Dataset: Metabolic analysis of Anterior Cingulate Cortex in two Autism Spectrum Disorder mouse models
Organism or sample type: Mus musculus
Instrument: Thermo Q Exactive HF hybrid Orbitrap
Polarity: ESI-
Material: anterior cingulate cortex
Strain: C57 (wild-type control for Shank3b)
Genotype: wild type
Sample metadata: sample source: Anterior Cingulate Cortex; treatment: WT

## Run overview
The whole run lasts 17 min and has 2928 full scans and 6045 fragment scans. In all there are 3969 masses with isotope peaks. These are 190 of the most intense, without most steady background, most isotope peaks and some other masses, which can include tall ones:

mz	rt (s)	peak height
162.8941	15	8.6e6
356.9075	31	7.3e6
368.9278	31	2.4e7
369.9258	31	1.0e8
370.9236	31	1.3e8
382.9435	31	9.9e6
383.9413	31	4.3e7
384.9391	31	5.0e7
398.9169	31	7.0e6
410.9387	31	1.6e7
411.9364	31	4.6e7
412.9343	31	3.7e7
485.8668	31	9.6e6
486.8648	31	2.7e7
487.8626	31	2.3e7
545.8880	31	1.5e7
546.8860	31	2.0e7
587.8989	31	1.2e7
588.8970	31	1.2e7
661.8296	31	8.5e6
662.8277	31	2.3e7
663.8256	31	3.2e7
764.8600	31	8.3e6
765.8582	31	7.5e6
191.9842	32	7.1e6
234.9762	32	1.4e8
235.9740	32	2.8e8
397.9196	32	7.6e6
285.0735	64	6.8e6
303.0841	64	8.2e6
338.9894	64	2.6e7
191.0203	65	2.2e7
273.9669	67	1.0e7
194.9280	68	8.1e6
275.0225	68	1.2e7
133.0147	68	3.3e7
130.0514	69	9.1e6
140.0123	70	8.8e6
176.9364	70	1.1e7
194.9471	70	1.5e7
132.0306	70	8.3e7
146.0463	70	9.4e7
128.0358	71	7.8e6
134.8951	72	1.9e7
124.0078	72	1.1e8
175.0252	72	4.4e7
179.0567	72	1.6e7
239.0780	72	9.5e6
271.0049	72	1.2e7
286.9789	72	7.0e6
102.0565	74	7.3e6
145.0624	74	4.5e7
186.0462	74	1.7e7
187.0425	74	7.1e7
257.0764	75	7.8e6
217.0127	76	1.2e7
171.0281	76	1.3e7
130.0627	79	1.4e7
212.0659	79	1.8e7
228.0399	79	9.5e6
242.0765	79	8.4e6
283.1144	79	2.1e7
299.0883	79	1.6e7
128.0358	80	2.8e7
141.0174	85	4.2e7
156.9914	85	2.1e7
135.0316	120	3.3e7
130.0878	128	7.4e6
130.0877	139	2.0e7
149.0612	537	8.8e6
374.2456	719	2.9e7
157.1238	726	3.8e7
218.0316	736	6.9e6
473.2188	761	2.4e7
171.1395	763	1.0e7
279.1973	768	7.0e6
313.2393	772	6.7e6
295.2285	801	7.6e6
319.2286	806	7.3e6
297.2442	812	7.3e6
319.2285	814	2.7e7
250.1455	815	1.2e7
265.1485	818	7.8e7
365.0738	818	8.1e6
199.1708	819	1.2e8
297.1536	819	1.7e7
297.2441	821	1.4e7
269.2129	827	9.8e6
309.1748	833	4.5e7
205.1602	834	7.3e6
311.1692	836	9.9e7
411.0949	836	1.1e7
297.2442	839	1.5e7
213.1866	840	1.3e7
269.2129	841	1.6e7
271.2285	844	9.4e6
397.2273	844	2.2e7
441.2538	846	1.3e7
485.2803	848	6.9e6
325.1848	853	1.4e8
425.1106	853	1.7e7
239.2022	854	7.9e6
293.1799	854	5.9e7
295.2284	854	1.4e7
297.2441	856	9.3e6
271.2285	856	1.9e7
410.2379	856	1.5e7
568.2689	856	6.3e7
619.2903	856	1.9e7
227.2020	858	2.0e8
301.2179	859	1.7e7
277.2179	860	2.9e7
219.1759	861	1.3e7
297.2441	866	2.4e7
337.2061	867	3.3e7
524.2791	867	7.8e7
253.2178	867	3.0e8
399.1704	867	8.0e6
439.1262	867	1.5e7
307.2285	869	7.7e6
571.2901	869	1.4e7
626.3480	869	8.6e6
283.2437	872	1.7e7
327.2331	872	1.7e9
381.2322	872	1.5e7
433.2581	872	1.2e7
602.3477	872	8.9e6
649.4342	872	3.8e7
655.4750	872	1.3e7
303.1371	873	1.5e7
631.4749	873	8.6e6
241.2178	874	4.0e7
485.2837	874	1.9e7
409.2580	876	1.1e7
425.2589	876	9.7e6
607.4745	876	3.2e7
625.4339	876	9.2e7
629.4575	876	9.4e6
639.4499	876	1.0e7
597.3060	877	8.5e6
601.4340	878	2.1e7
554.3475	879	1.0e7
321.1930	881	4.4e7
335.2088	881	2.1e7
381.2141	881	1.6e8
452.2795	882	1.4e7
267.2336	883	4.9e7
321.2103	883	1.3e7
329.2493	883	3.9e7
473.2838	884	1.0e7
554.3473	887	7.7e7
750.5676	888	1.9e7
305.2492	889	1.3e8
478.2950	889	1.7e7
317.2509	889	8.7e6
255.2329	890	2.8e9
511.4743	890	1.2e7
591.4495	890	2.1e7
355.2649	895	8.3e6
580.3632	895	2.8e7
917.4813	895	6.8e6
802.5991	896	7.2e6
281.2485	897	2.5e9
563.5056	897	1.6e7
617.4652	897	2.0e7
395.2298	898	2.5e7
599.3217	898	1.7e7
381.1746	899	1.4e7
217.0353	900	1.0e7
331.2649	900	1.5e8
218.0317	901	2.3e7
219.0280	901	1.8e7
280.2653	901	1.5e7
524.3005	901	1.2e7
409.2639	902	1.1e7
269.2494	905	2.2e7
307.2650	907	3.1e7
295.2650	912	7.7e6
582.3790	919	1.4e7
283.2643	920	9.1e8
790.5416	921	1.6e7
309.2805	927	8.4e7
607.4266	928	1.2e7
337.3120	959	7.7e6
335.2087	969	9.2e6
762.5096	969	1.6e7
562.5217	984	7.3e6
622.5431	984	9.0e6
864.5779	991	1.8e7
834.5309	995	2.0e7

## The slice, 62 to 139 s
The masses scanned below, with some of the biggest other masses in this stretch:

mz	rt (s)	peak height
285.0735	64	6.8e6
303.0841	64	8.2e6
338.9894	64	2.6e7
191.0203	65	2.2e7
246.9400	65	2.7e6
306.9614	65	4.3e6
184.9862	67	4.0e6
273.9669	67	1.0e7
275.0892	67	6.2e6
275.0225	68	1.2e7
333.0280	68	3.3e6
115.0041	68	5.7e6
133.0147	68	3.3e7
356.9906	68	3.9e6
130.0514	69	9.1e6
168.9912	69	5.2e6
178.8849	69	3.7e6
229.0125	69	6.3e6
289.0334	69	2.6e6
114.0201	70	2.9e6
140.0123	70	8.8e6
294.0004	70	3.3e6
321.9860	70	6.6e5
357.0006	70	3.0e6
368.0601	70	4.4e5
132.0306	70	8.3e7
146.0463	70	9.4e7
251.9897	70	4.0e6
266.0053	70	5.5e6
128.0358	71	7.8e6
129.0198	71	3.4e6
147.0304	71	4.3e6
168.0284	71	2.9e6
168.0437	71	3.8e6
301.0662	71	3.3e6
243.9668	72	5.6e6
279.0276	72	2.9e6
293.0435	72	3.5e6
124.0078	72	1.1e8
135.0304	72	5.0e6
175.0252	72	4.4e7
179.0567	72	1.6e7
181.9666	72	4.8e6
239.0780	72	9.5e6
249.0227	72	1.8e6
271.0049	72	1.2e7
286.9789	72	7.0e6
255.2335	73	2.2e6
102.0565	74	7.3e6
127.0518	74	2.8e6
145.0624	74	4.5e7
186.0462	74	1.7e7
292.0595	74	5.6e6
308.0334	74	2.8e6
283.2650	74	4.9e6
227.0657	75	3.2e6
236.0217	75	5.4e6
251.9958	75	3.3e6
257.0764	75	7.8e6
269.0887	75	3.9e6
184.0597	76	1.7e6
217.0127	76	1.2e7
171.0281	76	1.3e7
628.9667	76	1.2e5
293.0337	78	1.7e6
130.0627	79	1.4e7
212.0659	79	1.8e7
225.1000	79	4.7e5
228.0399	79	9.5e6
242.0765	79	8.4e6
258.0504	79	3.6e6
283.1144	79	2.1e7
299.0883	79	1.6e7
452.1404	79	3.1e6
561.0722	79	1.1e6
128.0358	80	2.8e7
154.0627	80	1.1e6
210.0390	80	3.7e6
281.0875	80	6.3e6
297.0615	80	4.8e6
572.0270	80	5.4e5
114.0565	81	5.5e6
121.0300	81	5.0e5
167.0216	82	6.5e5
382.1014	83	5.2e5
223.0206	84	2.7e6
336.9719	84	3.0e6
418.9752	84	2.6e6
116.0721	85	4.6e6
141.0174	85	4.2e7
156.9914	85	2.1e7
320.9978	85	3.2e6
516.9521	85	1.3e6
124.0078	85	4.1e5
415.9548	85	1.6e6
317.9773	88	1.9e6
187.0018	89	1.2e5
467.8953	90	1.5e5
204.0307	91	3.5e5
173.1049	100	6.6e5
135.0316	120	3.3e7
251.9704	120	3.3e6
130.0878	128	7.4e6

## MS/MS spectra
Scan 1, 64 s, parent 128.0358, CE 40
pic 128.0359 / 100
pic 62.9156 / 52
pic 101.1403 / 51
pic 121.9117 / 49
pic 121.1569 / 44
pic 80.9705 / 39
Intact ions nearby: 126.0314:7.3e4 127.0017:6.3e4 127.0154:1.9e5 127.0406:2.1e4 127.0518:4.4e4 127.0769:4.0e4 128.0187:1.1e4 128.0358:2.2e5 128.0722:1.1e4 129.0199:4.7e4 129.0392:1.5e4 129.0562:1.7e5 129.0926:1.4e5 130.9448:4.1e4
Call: Best ion formula, uncertain: C5H6NO3-. Some main peaks are unassigned, so the spectrum may be mixed.

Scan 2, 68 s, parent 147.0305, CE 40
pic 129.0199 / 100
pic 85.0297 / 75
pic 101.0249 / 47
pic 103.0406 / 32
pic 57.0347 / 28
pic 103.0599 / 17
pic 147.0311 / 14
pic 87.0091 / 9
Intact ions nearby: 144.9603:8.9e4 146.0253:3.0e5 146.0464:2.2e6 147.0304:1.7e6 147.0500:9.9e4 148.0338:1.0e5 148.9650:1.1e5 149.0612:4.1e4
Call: [M-H]-, C5H8O5, C(=O)(O)CCC(O)C(=O)O, 2-Hydroxyglutaric acid [level 2] Ambiguous: 3-Hydroxyglutaric acid (O=C(O)CC(O)CC(=O)O) fits too. Class: Hydroxy acids and derivatives.
Peak assignments:
147.0311 = C5H7O5- (precursor)
129.0199 = C5H5O4- loss of H2O
103.0406 = C4H7O3- loss of CO2
101.0249 = C4H5O3- loss of CH2O2
85.0297 = C4H5O2- loss of CH2O3
57.0347 = C3H5O- loss of C2H2O4

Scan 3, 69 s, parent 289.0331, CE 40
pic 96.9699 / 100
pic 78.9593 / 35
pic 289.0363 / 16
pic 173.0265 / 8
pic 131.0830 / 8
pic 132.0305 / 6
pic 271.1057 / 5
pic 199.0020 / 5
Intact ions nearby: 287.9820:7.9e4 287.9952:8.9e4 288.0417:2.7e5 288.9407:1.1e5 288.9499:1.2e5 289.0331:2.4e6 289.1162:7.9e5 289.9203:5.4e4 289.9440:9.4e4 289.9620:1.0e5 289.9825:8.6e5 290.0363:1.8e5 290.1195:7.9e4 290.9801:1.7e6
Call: Ion C7H14O10P-, likely [M-H]- of C7H15O10P; structure open. Likely class: Organooxygen compounds.
Possible structures for C7H15O10P [M-H]- (probability):
Sedoheptulose 7-phosphate, O=C(CO)C(O)C(O)C(O)C(O)COP(=O)(O)O (0.49)
O=P(O)(O)OCC1OC(O)(CO)C(O)C(O)C1O (0.04)
something else (0.47)
Peak assignments:
289.0363 = C7H14O10P- (precursor)
199.0020 = C4H8O7P- loss of C3H6O3
96.9699 = H2O4P-
78.9593 = O3P-

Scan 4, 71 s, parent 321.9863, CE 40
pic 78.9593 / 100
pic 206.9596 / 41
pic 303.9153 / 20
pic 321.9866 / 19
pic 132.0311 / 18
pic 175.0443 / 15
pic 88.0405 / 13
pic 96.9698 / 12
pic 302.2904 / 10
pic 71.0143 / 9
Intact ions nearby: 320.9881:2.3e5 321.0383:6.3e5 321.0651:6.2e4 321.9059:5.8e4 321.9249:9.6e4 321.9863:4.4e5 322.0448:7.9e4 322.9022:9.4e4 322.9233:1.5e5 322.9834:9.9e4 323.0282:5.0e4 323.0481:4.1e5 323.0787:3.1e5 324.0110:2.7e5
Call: Formula: undetermined. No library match.

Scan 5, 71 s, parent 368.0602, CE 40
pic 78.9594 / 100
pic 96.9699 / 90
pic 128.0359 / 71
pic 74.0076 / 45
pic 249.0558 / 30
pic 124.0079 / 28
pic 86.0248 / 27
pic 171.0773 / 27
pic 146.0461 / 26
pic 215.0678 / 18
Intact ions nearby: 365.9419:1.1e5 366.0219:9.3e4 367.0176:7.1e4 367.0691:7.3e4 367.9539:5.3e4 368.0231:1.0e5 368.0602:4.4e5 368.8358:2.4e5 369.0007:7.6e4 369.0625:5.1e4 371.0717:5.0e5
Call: Formula: undetermined. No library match.

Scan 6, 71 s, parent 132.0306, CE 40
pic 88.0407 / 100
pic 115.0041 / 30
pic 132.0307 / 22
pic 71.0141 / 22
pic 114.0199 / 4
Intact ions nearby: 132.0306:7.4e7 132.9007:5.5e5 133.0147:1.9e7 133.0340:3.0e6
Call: Ion formula C4H6NO4-; adduct and structure open. Likely class: Carboxylic acids and derivatives.
Peak assignments:
132.0307 = C4H6NO4- (precursor)
115.0041 = C4H3O4- loss of NH3
114.0199 = C4H4NO3- loss of H2O
88.0407 = C3H6NO2- loss of CO2
71.0141 = C3H3O2- loss of CH3NO2

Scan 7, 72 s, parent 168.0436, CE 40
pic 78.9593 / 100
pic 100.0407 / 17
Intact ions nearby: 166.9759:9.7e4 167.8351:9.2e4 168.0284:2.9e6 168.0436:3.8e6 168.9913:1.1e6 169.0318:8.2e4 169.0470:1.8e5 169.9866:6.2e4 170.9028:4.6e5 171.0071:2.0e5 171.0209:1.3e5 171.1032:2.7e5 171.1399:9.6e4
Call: Ion C4H11NO4P-, likely [M-H]- of C4H12NO4P; structure open. Likely class: Organic phosphoric acids and derivatives.
Possible structures for C4H12NO4P [M-H]- (probability):
Demanyl phosphate, CN(C)CCOP(=O)(O)O (0.34)
2-(ethylamino)ethyl dihydrogen phosphate, CCNCCOP(=O)(O)O (0.05)
something else (0.61)
Peak assignments:
78.9593 = O3P- loss of C4H11NO

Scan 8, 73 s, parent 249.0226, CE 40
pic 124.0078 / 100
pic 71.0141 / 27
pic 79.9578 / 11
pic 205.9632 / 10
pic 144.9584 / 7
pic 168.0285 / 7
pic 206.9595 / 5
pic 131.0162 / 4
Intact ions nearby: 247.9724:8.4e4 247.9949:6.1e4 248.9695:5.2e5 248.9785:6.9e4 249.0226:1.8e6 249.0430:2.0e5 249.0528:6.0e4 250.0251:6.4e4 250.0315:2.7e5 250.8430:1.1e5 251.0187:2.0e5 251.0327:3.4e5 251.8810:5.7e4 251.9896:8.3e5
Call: Best ion formula, uncertain: C6H8F3O7-. Another ion of the same compound would help confirm this. Some main peaks are unassigned, so the spectrum may be mixed.

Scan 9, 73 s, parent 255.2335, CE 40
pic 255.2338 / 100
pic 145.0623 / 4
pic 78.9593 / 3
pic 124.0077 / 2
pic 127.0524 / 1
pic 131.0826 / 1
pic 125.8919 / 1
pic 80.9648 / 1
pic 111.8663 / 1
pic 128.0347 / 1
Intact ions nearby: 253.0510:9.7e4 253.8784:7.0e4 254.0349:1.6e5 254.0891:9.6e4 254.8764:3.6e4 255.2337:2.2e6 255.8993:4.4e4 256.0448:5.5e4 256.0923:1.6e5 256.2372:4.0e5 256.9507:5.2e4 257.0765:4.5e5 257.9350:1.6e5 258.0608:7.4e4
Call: Best ion formula, uncertain: C16H31O2-.

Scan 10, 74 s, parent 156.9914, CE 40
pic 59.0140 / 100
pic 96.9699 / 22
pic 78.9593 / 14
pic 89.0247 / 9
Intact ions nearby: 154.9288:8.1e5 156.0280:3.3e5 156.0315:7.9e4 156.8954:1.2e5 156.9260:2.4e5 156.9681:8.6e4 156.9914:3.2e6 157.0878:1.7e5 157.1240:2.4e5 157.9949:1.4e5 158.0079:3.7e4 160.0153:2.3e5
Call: Precursor loses C2H4O2 to 96.9699, H3PO4 to 59.0140. Formula: undetermined. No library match.

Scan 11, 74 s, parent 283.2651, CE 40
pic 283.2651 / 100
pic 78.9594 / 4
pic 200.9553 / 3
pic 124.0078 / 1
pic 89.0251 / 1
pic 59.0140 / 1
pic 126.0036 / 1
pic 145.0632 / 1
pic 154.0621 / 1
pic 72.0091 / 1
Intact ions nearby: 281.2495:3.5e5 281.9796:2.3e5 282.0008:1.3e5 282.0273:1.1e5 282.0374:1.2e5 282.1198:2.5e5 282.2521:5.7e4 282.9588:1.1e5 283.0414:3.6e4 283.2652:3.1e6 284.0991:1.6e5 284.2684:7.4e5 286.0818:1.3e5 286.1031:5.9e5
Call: Ion C18H35O2-, likely [M-H]- of C18H36O2; structure open.

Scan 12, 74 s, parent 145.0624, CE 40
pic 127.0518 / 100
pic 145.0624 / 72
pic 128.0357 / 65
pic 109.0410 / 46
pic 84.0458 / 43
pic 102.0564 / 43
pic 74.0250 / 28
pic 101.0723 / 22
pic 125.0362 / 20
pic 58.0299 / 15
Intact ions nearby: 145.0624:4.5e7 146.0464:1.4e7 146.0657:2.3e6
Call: Neutral formula C5H10N2O3 ([M-H]-); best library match Glutamine, SMILES NC(=O)CCC(N)C(=O)O. Class: Organic acids and derivatives / Carboxylic acids and derivatives.
Peak assignments:
145.0624 = C5H9N2O3- (precursor)
128.0357 = C5H6NO3- loss of NH3
127.0518 = C5H7N2O2- loss of H2O
109.0410 = C5H5N2O- loss of 2 H2O
102.0564 = C4H8NO2- loss of HNCO
101.0723 = C4H9N2O- loss of CO2
84.0458 = C4H6NO- loss of CH3NO2
74.0250 = C2H4NO2- glycinate
58.0299 = C2H4NO- loss of C3H5NO2

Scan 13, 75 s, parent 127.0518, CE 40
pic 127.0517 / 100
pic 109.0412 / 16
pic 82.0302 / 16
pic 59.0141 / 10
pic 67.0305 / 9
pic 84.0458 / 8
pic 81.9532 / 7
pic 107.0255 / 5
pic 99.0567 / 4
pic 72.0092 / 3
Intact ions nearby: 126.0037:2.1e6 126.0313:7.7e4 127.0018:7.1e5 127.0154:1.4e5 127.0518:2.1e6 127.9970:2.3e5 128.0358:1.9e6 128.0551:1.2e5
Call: Comes out with scan 12, and together they fit one molecule, C5H10N2O3, as [M-H]- there and [M-H-H2O]- here. So this ion is probably C5H7N2O2-.
Peak assignments:
127.0517 = C5H7N2O2- (precursor)
109.0412 = C5H5N2O- loss of H2O
99.0567 = C4H7N2O- loss of CO
84.0458 = C4H6NO- loss of HNCO
82.0302 = C4H4NO- loss of CH3NO
72.0092 = C2H2NO2- loss of C3H5N
67.0305 = C3H3N2- loss of C2H4O2
59.0141 = C2H3O2- loss of C3H4N2

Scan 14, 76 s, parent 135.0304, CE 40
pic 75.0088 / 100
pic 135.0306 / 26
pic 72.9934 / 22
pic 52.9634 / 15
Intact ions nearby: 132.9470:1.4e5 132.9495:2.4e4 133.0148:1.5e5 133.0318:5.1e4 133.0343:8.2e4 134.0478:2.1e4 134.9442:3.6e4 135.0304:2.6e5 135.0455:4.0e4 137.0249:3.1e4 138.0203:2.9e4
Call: Ion formula C4H7O5-; adduct and structure open.
Peak assignments:
135.0306 = C4H7O5- (precursor)
75.0088 = C2H3O3- loss of C2H4O2
72.9934 = C2HO3- loss of C2H6O2

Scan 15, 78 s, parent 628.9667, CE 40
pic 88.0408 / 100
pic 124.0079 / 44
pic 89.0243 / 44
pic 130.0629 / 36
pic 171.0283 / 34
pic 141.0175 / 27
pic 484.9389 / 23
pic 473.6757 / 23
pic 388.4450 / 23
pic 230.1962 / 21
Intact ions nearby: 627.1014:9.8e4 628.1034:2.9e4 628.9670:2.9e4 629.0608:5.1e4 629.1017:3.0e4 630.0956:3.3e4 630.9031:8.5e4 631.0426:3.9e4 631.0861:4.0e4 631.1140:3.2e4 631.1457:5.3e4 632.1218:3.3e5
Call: Formula: undetermined. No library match. The spectrum may be mixed.

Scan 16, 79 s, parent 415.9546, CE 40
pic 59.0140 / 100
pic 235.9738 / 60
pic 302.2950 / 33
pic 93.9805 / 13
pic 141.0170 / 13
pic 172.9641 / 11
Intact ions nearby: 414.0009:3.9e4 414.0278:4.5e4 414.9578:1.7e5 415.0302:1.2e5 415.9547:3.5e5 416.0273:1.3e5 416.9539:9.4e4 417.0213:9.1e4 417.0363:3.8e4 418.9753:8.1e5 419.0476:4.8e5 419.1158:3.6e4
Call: Probably not a sample metabolite as such: salt cluster ion, C8H14NO10PNaK2-.

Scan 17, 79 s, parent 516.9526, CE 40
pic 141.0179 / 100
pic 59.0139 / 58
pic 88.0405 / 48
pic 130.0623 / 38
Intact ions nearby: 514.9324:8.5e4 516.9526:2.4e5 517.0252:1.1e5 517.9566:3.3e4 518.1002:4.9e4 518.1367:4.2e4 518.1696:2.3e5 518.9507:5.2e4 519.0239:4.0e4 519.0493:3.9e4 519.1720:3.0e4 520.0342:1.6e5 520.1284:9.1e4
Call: Probably not a sample metabolite as such: salt cluster ion, C10H18O14PNa2K2-.

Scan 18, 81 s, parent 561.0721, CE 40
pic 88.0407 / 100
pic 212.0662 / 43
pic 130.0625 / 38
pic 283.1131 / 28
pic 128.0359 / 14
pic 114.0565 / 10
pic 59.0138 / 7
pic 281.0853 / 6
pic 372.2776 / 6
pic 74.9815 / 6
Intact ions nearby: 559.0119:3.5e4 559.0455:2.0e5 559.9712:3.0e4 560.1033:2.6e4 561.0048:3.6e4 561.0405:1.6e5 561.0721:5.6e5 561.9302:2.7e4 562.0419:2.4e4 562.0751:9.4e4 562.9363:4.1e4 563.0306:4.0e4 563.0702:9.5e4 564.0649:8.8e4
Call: Formula: undetermined. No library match.

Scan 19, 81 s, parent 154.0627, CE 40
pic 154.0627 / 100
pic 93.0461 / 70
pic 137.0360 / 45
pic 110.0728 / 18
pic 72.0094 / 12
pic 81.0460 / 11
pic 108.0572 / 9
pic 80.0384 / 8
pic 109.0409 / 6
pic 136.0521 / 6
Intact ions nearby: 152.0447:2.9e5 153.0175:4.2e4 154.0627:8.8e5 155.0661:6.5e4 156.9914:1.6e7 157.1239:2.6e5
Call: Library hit: histidine; C6H9N3O2; [M-H]-; c1(CC(N)C(=O)O)c[nH]cn1. Belongs to Carboxylic acids and derivatives.
Peak assignments:
154.0627 = C6H8N3O2- (precursor)
137.0360 = C6H5N2O2- loss of NH3
136.0521 = C6H6N3O- loss of H2O
110.0728 = C5H8N3- loss of CO2
109.0409 = C5H5N2O- loss of CH3NO
108.0572 = C5H6N3- loss of CH2O2
93.0461 = C5H5N2- loss of CH3NO2
81.0460 = C4H5N2- from *Cc1c[nH]cn1
80.0384 = C4H4N2-•
72.0094 = C2H2NO2- loss of C4H6N2

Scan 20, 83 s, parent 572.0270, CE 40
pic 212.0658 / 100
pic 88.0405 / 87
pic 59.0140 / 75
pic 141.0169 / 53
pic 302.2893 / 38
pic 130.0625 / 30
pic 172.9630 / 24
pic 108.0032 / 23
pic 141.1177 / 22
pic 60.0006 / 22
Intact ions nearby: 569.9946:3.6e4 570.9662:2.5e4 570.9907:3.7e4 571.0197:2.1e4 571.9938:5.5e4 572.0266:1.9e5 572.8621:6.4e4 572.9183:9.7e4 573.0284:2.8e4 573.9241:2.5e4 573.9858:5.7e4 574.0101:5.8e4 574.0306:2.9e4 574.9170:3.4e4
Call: Formula: undetermined. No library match.

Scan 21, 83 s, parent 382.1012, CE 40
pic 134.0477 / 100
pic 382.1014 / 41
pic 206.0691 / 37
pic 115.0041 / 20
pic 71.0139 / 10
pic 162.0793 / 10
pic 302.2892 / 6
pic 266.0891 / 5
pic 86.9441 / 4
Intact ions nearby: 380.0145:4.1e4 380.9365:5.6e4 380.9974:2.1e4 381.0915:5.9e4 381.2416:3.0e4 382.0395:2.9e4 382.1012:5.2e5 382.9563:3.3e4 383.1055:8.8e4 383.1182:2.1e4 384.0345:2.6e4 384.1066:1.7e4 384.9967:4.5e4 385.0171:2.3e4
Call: Neutral formula C14H17N5O8 ([M-H]-); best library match S-N6-succinyladenosine, SMILES O=C(O)CC(Nc1ncnc2c1ncn2C1OC(CO)C(O)C1O)C(=O)O. (Nucleosides, nucleotides, and analogues / Purine nucleosides).
Peak assignments:
382.1014 = C14H16N5O8- (precursor)
206.0691 = C8H8N5O2-
162.0793 = C7H8N5-
134.0477 = C5H4N5- deprotonated adenine
115.0041 = C4H3O4- from *C(CC(=O)O)C(=O)O
71.0139 = C3H3O2-

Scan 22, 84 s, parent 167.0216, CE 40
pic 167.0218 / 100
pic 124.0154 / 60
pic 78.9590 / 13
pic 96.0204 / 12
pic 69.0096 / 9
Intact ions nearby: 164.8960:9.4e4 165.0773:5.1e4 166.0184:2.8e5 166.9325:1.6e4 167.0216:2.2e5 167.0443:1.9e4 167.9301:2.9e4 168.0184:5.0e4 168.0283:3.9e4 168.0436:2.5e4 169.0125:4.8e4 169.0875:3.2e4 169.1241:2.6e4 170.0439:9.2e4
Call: C5H4N4O3, seen as [M-H]-; assigned to Uric acid, O=c1[nH]c(=O)c2[nH]c(O)nc2[nH]1. Likely class: Imidazopyrimidines.
Possible structures for C5H4N4O3 [M-H]- (probability):
Uric acid, O=c1[nH]c(=O)c2[nH]c(O)nc2[nH]1 (0.94)
something else (0.06)
Peak assignments:
167.0218 = C5H3N4O3- (precursor)
124.0154 = C4H2N3O2- loss of HNCO
96.0204 = C3H2N3O- loss of C2HNO2
69.0096 = C2HN2O- loss of C3H2N2O2

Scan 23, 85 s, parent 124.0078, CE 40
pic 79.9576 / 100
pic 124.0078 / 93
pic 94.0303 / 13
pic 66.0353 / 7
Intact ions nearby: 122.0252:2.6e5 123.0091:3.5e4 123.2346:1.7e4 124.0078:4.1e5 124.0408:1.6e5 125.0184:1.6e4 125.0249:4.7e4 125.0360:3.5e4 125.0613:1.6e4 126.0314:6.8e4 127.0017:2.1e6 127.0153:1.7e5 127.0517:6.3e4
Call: C2H7NO3S, seen as [M-H]-; assigned to Taurine, NCCS(=O)(=O)O. Likely class: Organic sulfonic acids and derivatives.
Possible structures for C2H7NO3S [M-H]- (probability):
Taurine, NCCS(=O)(=O)O (0.95)
something else (0.05)

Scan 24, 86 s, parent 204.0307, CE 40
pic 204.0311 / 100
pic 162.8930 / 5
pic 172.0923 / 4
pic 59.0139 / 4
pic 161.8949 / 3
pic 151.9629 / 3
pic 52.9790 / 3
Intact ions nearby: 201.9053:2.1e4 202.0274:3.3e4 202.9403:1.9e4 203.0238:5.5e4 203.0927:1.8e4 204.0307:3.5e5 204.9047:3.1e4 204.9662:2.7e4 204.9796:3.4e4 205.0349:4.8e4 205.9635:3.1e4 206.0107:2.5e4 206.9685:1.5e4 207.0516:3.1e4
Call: Best ion formula, uncertain: C10H6NO4-.

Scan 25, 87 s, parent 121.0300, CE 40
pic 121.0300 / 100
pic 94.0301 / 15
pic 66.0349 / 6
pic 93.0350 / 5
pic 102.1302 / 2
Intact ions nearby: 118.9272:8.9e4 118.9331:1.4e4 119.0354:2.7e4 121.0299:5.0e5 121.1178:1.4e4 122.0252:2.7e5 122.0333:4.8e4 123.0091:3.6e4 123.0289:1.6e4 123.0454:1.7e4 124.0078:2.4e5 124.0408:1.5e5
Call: Ion C7H5O2-, likely [M-H]- of C7H6O2; structure open.

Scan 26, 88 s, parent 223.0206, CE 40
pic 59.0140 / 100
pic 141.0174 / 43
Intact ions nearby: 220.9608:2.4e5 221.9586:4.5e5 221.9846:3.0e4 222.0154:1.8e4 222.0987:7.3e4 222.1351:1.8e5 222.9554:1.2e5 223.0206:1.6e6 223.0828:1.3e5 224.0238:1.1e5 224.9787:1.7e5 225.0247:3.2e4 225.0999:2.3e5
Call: Probably not a sample metabolite as such: salt cluster ion, C6H9O6Na2-.

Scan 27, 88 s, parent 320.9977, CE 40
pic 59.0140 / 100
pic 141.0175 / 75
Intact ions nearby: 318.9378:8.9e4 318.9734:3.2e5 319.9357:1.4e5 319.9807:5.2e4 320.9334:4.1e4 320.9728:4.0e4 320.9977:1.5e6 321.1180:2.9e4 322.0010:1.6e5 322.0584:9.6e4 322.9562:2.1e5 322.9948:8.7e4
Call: Probably not a sample metabolite as such: salt cluster ion, C6H12O10PNa2-. This scan alone may not settle the call.

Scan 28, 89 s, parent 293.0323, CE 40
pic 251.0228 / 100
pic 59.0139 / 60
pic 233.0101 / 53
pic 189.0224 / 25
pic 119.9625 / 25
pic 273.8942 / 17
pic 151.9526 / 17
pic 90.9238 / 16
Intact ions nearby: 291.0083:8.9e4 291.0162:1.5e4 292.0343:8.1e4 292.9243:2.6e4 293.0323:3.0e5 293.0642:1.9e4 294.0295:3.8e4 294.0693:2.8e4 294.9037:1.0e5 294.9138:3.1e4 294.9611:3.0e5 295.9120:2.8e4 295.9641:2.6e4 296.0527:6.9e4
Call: Precursor loses C2H2O to 251.0228, C2H4O2 to 233.0101. Formula: undetermined. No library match.

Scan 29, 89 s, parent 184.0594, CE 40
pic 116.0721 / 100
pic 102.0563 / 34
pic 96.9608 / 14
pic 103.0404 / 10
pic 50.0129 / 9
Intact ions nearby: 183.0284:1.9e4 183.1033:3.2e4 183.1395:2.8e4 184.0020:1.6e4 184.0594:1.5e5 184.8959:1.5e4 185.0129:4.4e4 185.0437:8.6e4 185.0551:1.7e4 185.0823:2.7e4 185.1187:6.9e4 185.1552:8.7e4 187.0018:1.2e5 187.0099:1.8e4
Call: Formula: undetermined. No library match.

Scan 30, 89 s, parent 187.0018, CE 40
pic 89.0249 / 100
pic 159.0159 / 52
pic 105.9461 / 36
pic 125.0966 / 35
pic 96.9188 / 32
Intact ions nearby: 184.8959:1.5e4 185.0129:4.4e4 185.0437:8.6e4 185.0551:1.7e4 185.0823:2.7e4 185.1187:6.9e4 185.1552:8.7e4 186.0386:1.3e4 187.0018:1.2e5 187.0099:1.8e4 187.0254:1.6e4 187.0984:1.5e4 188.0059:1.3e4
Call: Best ion formula, uncertain: C3H8O7P-. This scan alone may not settle the call. Some main peaks are unassigned, so the spectrum may be mixed.

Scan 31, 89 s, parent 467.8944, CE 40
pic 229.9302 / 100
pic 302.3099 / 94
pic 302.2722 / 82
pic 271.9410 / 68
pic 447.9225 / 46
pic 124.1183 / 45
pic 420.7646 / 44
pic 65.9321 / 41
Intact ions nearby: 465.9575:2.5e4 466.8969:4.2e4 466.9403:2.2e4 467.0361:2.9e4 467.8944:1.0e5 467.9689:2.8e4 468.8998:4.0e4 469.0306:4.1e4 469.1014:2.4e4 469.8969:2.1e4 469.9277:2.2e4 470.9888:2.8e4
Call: Likely inorganic or metal-containing ion. This scan alone may not settle the call.

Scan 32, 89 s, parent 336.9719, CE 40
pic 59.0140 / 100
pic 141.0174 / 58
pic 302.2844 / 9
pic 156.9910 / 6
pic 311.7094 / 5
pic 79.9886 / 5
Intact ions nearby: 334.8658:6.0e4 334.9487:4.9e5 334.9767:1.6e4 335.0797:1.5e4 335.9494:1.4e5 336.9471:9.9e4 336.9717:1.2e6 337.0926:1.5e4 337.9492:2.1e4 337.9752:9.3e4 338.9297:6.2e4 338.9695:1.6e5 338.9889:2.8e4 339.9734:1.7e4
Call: Probably not a sample metabolite as such: salt cluster ion, C8H12O8NaK2-.

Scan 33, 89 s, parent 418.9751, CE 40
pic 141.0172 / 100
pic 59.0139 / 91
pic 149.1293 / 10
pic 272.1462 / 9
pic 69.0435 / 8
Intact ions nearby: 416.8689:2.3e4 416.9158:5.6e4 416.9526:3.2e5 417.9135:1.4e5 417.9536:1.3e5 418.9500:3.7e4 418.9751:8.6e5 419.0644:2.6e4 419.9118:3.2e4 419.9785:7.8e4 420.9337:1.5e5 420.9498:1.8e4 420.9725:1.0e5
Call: Probably not a sample metabolite as such: salt cluster ion, C8H15O12PNa2K-. This scan alone may not settle the call.

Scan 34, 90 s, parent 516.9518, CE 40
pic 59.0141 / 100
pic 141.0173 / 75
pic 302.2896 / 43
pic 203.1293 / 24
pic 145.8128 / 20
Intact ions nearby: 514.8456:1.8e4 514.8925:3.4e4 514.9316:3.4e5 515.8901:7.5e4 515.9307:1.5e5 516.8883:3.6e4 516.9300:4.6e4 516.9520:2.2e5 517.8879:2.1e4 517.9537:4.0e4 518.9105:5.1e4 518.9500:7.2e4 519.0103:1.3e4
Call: Probably not a sample metabolite as such: salt cluster ion, C10H18O14PNa2K2-. This scan alone may not settle the call.

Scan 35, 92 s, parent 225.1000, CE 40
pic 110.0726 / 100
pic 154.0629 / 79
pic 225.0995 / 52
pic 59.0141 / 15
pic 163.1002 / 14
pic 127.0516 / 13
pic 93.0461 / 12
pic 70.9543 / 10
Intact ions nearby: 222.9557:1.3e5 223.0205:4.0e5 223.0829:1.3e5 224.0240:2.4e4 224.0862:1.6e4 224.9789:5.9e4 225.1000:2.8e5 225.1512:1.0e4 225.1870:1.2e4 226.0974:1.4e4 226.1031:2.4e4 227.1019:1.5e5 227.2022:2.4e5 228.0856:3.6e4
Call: Neutral formula C9H14N4O3 ([M-H]-); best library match Carnosine, SMILES NCCC(=O)NC(Cc1cnc[nH]1)C(=O)O. Compound class: Organic acids and derivatives / Peptidomimetics.
Peak assignments:
225.0995 = C9H13N4O3- (precursor)
163.1002 = C8H11N4- loss of CH2O3
154.0629 = C6H8N3O2- from *NC(Cc1cnc[nH]1)C(=O)O
127.0516 = C5H7N2O2- loss of C4H6N2O
110.0726 = C5H8N3-
93.0461 = C5H5N2-

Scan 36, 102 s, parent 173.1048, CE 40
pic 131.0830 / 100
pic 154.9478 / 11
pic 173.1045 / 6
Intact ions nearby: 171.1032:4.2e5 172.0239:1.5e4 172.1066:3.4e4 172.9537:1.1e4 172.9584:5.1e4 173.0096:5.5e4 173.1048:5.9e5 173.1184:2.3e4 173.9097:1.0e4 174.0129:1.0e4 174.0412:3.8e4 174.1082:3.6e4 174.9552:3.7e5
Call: Ion formula C6H13N4O2-; adduct and structure open. Likely class: Carboxylic acids and derivatives.
Peak assignments:
173.1045 = C6H13N4O2- (precursor)
131.0830 = C5H11N2O2- loss of CH2N2

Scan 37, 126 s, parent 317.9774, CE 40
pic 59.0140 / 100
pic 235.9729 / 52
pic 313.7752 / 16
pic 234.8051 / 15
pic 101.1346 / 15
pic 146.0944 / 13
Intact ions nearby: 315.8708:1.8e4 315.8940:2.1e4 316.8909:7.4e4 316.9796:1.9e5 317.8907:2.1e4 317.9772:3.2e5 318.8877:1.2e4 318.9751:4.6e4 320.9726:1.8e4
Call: Probably not a sample metabolite as such: salt cluster ion, C6H11NO8PNaK-. This scan alone may not settle the call.

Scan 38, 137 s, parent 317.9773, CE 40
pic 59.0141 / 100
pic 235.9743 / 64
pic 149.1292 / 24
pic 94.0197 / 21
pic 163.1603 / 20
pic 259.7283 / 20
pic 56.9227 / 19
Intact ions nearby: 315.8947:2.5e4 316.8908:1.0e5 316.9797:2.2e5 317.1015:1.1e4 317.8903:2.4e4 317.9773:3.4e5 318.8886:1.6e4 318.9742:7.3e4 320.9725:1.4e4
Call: Probably not a sample metabolite as such: salt cluster ion, C6H11NO8PNaK-.

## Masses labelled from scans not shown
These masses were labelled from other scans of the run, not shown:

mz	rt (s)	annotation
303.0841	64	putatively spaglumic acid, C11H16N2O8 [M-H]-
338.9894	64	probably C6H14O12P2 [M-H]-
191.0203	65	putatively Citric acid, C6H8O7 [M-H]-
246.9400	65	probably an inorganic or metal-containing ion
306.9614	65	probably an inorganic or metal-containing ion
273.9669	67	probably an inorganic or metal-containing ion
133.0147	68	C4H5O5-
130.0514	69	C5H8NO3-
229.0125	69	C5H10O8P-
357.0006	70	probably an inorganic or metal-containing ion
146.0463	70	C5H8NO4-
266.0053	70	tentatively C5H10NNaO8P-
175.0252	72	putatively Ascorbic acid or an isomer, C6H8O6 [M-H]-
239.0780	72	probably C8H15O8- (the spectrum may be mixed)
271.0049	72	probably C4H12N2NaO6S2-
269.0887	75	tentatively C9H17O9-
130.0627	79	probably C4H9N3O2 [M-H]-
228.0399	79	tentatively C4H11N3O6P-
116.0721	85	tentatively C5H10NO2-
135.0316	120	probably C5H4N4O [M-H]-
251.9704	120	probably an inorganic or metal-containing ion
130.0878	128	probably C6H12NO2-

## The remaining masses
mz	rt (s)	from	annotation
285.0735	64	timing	probably [M-H-H2O]- of the molecule that gives 303.0841 (putatively spaglumic acid)
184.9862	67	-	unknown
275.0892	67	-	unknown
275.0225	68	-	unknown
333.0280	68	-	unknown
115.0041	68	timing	probably [M-H-H2O]- of the molecule that gives 133.0147 (C4H6O5)
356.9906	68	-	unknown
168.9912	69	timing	probably [M+Cl]- of the molecule that gives 133.0147 (C4H6O5)
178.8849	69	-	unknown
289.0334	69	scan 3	probably C7H15O10P [M-H]-
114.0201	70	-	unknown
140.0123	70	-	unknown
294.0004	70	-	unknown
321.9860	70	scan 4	unknown
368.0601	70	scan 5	unknown
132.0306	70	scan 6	C4H6NO4-
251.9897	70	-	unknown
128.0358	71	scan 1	tentatively C5H6NO3- (the spectrum may be mixed)
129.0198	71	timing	probably [M-H-H2O]- of the molecule that gives 147.0304 (putatively 2-Hydroxyglutaric acid or an isomer)
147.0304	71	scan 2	putatively 2-Hydroxyglutaric acid or an isomer, C5H8O5 [M-H]-
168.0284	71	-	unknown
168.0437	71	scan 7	probably C4H12NO4P [M-H]-
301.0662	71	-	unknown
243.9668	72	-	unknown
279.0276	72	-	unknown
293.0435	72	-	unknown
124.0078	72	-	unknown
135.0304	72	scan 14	C4H7O5-
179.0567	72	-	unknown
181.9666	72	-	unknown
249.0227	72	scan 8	tentatively C6H8F3O7- (the spectrum may be mixed)
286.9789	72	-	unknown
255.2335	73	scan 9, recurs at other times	tentatively C16H31O2- (perhaps background, or a peak's tail)
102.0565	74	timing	probably an in-source fragment of the molecule that gives 145.0624 (putatively Glutamine)
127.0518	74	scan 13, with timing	probably [M-H-H2O]- of the molecule that gives 145.0624 (putatively Glutamine)
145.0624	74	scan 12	putatively Glutamine, C5H10N2O3 [M-H]-
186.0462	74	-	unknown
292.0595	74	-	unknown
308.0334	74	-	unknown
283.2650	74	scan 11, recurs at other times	probably C18H36O2 [M-H]- (perhaps background, or a peak's tail)
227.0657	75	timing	probably [M-H+CH3COONa]- of the molecule that gives 145.0624 (putatively Glutamine)
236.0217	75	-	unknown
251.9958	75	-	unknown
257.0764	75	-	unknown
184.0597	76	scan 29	unknown
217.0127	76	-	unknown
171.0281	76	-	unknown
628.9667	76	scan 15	unknown
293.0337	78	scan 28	unknown
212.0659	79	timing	probably [M-H+CH3COONa]- of the molecule that gives 130.0627 (C4H9N3O2)
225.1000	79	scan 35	putatively Carnosine, C9H14N4O3 [M-H]-
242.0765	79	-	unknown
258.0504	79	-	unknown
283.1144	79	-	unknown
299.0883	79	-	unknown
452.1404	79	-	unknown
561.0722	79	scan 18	unknown
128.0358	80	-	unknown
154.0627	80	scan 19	putatively histidine, C6H9N3O2 [M-H]-
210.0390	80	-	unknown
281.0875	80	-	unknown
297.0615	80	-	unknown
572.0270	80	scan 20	unknown
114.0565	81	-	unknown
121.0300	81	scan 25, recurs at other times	probably C7H6O2 [M-H]- (perhaps background, or a peak's tail)
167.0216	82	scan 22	Uric acid, C5H4N4O3 [M-H]-
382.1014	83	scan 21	putatively S-N6-succinyladenosine, C14H17N5O8 [M-H]-
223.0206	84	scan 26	probably a salt cluster ion
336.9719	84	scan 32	probably a salt cluster ion
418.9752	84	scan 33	probably a salt cluster ion
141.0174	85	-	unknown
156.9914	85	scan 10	unknown
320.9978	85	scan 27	probably a salt cluster ion
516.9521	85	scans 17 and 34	probably a salt cluster ion
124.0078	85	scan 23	Taurine, C2H7NO3S [M-H]-
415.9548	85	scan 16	probably a salt cluster ion
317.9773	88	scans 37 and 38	probably a salt cluster ion
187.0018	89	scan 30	tentatively C3H8O7P- (the spectrum may be mixed)
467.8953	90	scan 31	probably an inorganic or metal-containing ion
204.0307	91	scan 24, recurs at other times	tentatively C10H6NO4- (perhaps background, or a peak's tail)
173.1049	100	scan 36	C6H13N4O2-

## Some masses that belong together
- At 64 s, 2 masses probably come from one molecule, putatively spaglumic acid (C11H16N2O8): 303.0841 [M-H]- and 285.0735 [M-H-H2O]-.
- At 68 s, 3 masses probably come from one molecule, C4H6O5: 133.0147 [M-H]-, 168.9912 [M+Cl]- and 115.0041 [M-H-H2O]-.
- At 71 s, 2 masses probably come from one molecule, putatively 2-Hydroxyglutaric acid or an isomer (C5H8O5): 147.0304 [M-H]- and 129.0198 [M-H-H2O]-.
- At 74 s, 4 masses probably come from one molecule, putatively Glutamine (C5H10N2O3): 145.0624 [M-H]-, 227.0657 [M-H+CH3COONa]-, 127.0518 [M-H-H2O]- and 102.0565 fragment.
- At 79 s, 2 masses probably come from one molecule, C4H9N3O2: 130.0627 [M-H]- and 212.0659 [M-H+CH3COONa]-.